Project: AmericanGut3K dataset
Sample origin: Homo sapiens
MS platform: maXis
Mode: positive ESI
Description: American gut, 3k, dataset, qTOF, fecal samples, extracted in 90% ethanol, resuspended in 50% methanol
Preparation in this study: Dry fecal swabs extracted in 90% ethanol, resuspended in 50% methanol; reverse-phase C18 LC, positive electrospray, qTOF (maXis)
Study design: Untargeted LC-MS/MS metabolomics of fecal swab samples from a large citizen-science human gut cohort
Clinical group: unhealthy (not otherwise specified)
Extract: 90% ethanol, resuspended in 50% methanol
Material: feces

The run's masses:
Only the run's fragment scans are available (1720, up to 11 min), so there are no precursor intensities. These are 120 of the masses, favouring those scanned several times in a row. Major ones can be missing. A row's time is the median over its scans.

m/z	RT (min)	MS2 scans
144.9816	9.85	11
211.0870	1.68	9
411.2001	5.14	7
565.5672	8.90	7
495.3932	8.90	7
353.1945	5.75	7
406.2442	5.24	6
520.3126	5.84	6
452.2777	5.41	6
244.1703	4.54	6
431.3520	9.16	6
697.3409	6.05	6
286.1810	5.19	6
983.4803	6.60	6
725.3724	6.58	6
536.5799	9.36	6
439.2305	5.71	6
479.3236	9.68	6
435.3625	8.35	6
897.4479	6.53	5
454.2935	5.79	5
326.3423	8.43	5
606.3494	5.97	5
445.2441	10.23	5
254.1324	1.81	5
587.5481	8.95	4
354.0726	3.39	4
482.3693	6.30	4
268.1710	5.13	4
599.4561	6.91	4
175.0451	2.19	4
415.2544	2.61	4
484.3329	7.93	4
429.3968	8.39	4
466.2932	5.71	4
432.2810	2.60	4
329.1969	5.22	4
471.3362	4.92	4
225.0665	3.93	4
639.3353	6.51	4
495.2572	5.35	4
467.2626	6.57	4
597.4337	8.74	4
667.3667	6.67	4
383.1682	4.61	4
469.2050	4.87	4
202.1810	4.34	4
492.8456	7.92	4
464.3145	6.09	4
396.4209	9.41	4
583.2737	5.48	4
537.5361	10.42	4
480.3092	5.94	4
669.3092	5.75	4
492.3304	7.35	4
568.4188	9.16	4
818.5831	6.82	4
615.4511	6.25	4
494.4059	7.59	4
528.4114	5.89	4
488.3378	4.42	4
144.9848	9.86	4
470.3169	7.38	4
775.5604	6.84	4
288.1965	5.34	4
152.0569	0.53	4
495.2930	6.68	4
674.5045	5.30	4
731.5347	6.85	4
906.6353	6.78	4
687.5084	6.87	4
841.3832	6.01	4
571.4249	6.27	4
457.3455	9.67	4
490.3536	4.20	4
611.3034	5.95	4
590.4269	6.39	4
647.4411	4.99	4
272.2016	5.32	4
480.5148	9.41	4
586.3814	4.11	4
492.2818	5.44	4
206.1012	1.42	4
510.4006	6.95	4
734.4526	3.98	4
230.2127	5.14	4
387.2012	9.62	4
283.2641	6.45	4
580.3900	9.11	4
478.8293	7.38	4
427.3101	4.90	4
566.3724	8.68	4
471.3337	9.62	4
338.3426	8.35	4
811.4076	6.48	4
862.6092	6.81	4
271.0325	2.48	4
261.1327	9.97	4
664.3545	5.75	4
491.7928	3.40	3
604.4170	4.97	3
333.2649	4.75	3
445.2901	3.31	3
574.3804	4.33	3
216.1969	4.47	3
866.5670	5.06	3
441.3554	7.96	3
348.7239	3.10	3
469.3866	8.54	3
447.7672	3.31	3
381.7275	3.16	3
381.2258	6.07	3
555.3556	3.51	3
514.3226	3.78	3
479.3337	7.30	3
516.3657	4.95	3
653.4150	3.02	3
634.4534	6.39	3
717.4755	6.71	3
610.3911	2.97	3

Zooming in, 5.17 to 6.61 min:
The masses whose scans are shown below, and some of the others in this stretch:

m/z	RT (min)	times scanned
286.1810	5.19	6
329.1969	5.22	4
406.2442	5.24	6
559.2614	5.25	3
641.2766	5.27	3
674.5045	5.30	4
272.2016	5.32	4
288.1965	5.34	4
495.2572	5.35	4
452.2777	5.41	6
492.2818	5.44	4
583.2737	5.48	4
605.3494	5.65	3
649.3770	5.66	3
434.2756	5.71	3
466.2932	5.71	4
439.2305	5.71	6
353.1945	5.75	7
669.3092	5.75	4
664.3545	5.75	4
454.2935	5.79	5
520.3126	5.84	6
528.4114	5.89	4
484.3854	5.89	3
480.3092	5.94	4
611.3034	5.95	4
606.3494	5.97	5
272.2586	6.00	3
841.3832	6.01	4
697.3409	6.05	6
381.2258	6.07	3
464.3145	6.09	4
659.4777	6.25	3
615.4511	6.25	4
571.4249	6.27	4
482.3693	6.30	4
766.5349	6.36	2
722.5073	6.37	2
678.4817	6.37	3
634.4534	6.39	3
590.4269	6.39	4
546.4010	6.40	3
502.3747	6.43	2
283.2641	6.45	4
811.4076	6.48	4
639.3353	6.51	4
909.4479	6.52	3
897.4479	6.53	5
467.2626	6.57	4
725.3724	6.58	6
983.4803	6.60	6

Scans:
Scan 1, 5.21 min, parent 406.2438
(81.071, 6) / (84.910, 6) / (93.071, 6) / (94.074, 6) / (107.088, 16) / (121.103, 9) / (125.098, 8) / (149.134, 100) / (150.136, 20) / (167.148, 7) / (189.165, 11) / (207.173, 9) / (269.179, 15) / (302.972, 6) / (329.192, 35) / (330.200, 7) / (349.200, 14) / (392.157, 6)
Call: Best ion formula, uncertain: C19H36NO8+. A better scan would help confirm this.

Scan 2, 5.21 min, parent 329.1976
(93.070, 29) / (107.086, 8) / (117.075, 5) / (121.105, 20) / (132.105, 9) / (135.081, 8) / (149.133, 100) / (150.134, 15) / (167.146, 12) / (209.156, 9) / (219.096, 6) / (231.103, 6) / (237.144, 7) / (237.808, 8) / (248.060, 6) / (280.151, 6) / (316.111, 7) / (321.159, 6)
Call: Likely formula C17H28O6 ([M+H]+, ion C17H29O6+). A better scan would help confirm this. Confidence 0.71.

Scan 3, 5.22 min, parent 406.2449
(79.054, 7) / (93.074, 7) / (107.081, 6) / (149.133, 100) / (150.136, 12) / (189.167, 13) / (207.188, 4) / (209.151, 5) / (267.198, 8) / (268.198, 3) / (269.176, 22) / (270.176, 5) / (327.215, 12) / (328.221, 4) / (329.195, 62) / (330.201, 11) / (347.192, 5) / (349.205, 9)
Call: Best ion formula, uncertain: C19H36NO8+. A better scan would help confirm this. Confidence 0.89.

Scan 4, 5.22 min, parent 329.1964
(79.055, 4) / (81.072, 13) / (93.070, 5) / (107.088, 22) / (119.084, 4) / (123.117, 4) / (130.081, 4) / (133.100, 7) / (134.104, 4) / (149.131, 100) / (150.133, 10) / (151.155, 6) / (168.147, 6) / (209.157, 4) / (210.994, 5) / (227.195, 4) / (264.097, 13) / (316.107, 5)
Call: Likely formula C17H28O6 ([M+H]+, ion C17H29O6+). A better scan would help confirm this. Confidence 0.73.

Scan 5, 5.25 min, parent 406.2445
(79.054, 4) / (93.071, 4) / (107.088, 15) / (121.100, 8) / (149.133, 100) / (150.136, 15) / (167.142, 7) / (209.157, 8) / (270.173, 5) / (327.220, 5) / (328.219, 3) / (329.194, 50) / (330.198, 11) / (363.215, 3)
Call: Best ion formula, uncertain: C19H36NO8+. A better scan would help confirm this. Confidence 0.89.

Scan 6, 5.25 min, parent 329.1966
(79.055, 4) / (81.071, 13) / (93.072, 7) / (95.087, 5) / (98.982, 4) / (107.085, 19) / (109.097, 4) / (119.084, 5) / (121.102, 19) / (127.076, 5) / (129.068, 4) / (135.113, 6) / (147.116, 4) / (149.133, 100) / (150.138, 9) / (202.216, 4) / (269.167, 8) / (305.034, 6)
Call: Likely formula C17H28O6 ([M+H]+, ion C17H29O6+). A better scan would help confirm this. Confidence 0.88.

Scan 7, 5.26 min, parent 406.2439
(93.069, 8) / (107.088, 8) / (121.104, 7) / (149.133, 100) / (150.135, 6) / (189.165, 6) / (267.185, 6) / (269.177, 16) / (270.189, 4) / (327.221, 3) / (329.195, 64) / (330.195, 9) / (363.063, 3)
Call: Best ion formula, uncertain: C19H36NO8+. A better scan would help confirm this.

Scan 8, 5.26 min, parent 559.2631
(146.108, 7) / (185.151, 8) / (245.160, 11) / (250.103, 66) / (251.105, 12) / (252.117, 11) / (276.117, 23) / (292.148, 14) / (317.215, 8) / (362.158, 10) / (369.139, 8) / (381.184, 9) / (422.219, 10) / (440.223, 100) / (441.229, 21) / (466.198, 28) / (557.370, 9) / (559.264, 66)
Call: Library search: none. Formula: undetermined.

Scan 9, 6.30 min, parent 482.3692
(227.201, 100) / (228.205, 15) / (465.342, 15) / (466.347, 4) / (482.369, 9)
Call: Fragments: 465.342 C24H49O8+, 227.201 C14H27O2+. Likely CCCCCCCCCCCC(=O)OCCOCCOCCOCCOCCOCCO or a close isomer (C24H48O8, [M+NH4]+). Confidence 0.77. Class: Fatty Acyls.

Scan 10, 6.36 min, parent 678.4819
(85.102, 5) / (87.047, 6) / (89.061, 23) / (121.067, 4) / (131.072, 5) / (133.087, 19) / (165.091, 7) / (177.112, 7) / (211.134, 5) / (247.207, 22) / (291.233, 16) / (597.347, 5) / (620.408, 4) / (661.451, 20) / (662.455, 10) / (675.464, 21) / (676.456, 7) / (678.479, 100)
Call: The ion is C35H68NO11+. A better scan would help confirm this.

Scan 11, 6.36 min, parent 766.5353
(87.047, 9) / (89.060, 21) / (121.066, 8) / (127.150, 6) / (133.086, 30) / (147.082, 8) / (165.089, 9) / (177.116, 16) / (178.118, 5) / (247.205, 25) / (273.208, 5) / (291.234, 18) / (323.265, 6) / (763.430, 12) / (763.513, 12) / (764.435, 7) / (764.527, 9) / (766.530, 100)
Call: Best ion formula, uncertain: C39H76NO13+. A better scan would help confirm this.

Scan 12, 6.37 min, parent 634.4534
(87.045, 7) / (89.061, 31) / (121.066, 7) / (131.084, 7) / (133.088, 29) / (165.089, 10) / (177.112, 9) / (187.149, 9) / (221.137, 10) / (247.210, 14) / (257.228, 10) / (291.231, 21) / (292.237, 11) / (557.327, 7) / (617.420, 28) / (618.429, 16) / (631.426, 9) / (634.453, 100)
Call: The ion is C33H64NO10+. A better scan would help confirm this.

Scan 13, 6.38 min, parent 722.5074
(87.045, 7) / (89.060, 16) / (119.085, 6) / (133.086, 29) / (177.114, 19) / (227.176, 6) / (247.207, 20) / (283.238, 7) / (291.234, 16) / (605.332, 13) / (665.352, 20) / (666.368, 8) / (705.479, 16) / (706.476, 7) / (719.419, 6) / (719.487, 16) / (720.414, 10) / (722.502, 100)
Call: Peaks explained: 706.476 C36H68NO12+, 705.479 C37H69O12+, 89.060 C4H9O2+. Best ion formula, uncertain: C37H72NO12+.

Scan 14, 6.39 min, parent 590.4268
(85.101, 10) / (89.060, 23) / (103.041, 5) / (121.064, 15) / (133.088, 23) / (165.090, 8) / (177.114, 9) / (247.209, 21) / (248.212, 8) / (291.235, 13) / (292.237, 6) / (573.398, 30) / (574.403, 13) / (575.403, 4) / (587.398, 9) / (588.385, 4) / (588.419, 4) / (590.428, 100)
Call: Peaks explained: 573.398 C31H57O9+, 121.064 C8H9O+. Best ion formula, uncertain: C31H60NO9+. Confidence 0.79.

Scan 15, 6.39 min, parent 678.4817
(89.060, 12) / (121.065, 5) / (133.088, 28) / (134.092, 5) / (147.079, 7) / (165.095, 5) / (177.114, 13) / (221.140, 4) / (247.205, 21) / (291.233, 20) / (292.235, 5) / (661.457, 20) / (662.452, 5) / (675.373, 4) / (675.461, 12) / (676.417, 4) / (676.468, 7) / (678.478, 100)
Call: Assigned ions: 291.233 C19H31O2+, 247.205 C17H27O+, 147.079 C10H11O+, 89.060 C4H9O2+. Best ion formula, uncertain: C35H68NO11+. Confidence 0.78.

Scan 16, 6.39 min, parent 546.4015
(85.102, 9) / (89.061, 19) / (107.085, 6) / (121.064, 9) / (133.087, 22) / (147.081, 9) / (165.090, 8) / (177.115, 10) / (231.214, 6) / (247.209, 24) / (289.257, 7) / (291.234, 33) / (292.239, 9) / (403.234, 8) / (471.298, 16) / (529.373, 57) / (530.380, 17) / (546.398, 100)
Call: Fragment formulas: 529.373 C29H53O8+, 165.090 C10H13O2+, 147.081 C10H11O+, 121.064 C8H9O+, 107.085 C8H11+. Likely formula C29H52O8 ([M+NH4]+, ion C29H56NO8+). Confidence 0.86.
Ranked candidates for C29H52O8 [M+NH4]+: CCCCCCC(C)(C)c1ccc(OCCOCCOCCOCCOCCOCCOCCO)cc1 0.21; CCCCCCCCCc1ccc(OCCOCCOCCOCCOCCOCCOCCO)cc1 0.12; not listed 0.67

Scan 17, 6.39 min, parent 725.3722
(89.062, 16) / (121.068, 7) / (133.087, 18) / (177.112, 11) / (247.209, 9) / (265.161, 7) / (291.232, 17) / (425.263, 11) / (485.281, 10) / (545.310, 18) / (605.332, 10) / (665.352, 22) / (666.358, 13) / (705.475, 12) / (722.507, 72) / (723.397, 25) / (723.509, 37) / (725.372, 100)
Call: Best ion formula, uncertain: C35H58NaO14+. A better scan would help confirm this.

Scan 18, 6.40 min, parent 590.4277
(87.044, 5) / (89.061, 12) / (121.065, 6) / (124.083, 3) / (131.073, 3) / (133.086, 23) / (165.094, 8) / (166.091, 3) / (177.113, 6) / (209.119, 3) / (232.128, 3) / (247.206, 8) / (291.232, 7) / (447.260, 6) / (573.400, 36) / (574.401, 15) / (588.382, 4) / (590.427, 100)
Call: Assigned product ions: 573.400 C31H57O9+, 247.206 C17H27O+. Likely formula C31H56O9 ([M+NH4]+, ion C31H60NO9+). Confidence 0.76.
Ranked candidates for C31H56O9 [M+NH4]+: CCCCCCC(C)(C)c1ccc(OCCOCCOCCOCCOCCOCCOCCOCCO)cc1 0.19; CCCCCCCCCc1ccc(OCCOCCOCCOCCOCCOCCOCCOCCO)cc1 0.18; not listed 0.63

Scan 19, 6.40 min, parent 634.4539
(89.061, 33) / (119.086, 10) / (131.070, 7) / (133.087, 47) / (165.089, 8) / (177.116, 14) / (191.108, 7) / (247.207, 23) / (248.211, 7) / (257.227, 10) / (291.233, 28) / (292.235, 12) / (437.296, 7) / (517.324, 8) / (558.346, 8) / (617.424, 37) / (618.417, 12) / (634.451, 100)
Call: Best ion formula, uncertain: C33H64NO10+. A better scan would help confirm this.

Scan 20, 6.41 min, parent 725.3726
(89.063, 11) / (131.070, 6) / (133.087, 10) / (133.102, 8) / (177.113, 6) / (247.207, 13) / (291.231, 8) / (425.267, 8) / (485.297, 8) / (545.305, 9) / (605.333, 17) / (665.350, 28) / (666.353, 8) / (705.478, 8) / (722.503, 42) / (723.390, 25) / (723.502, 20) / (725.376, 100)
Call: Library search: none. Formula: undetermined. Mass differences fit C2H4O2 to 665.350, C6H12O6 to 545.305. Small ions: 131.070 C6H11O3+.

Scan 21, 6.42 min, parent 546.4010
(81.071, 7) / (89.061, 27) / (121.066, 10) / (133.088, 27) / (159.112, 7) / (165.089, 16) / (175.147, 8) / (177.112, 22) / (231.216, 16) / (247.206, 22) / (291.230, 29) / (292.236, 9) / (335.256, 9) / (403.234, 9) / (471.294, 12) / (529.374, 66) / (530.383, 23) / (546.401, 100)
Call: Fragments: 529.374 C29H53O8+, 403.234 C20H35O8+, 291.230 C19H31O2+, 247.206 C17H27O+. Best ion formula, uncertain: C29H56NO8+. Confidence 0.89.

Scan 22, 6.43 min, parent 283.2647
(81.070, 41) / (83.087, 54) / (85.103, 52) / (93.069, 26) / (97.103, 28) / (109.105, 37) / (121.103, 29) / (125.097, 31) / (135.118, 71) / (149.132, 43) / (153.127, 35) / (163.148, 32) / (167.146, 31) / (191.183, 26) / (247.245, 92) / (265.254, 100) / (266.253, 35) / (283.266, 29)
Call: Best ion formula, uncertain: C18H35O2+. A better scan would help confirm this.

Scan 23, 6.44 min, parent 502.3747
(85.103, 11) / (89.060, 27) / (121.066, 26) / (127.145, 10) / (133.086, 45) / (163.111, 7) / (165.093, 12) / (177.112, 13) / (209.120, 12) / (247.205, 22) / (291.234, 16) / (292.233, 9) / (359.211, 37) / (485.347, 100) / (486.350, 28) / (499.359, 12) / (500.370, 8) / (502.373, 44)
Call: Assigned ions: 485.347 C27H49O7+, 247.205 C17H27O+. Best ion formula, uncertain: C27H52NO7+. Confidence 0.58.
Ranked candidates for C27H48O7 [M+NH4]+: CCCCCCCCCc1ccc(OCCOCCOCCOCCOCCOCCO)cc1 0.33; CCCCCCCCCc1ccccc1OCCOCCOCCOCCOCCOCCO 0.17; not listed 0.50

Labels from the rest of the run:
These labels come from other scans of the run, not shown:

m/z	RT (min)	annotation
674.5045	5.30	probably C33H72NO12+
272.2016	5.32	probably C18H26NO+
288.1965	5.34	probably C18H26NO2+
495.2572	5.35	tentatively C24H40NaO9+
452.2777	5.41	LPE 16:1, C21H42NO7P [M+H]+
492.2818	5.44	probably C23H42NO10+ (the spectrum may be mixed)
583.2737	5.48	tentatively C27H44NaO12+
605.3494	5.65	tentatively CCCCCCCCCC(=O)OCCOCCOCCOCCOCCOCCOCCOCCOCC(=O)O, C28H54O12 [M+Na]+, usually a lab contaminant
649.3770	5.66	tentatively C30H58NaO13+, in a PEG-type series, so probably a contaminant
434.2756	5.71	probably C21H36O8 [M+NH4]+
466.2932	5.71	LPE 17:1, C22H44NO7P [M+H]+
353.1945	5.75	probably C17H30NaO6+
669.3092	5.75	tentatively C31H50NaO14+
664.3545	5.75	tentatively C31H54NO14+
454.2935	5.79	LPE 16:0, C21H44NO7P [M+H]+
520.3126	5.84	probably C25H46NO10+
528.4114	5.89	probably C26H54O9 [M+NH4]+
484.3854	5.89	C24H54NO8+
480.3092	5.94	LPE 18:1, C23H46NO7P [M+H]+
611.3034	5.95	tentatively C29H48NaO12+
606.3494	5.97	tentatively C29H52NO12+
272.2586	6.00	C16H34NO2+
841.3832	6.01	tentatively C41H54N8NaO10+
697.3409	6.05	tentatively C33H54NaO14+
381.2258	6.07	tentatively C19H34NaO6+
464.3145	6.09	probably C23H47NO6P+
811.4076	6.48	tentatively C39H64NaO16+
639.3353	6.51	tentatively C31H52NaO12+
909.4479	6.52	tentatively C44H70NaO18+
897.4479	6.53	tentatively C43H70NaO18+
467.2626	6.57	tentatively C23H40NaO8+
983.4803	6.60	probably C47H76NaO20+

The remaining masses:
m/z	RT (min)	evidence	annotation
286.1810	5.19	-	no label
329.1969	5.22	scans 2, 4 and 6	probably C17H28O6 [M+H]+
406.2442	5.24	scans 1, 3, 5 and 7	tentatively C19H36NO8+
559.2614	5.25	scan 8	no label
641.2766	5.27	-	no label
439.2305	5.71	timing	probably [M+Na]+ of the molecule that gives 434.2756 (C21H36O8)
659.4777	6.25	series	probably a PEG-type polymer or detergent, one of a series 44.026 Da apart in neutral mass
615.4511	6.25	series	probably a PEG-type polymer or detergent, one of a series 44.026 Da apart in neutral mass
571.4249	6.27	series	probably a PEG-type polymer or detergent, one of a series 44.026 Da apart in neutral mass
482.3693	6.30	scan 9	likely CCCCCCCCCCCC(=O)OCCOCCOCCOCCOCCOCCO or an isomer, C24H48O8 [M+NH4]+, usually a lab contaminant
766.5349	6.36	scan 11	tentatively C39H76NO13+, in a PEG-type series, so probably a contaminant
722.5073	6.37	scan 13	tentatively C37H72NO12+, in a PEG-type series, so probably a contaminant
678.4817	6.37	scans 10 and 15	probably C35H68NO11+, in a PEG-type series, so probably a contaminant
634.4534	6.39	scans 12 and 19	probably C33H64NO10+, in a PEG-type series, so probably a contaminant
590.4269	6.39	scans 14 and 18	probably C31H56O9 [M+NH4]+, in a PEG-type series, so probably a contaminant
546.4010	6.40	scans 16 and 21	probably C29H52O8 [M+NH4]+, in a PEG-type series, so probably a contaminant
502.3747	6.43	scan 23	tentatively C27H52NO7+, in a PEG-type series, so probably a contaminant
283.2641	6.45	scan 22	tentatively C18H35O2+
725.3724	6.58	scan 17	tentatively C35H58NaO14+

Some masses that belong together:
- At 5.71 min, 2 masses probably come from one molecule, C21H36O8: 434.2756 [M+NH4]+ and 439.2305 [M+Na]+.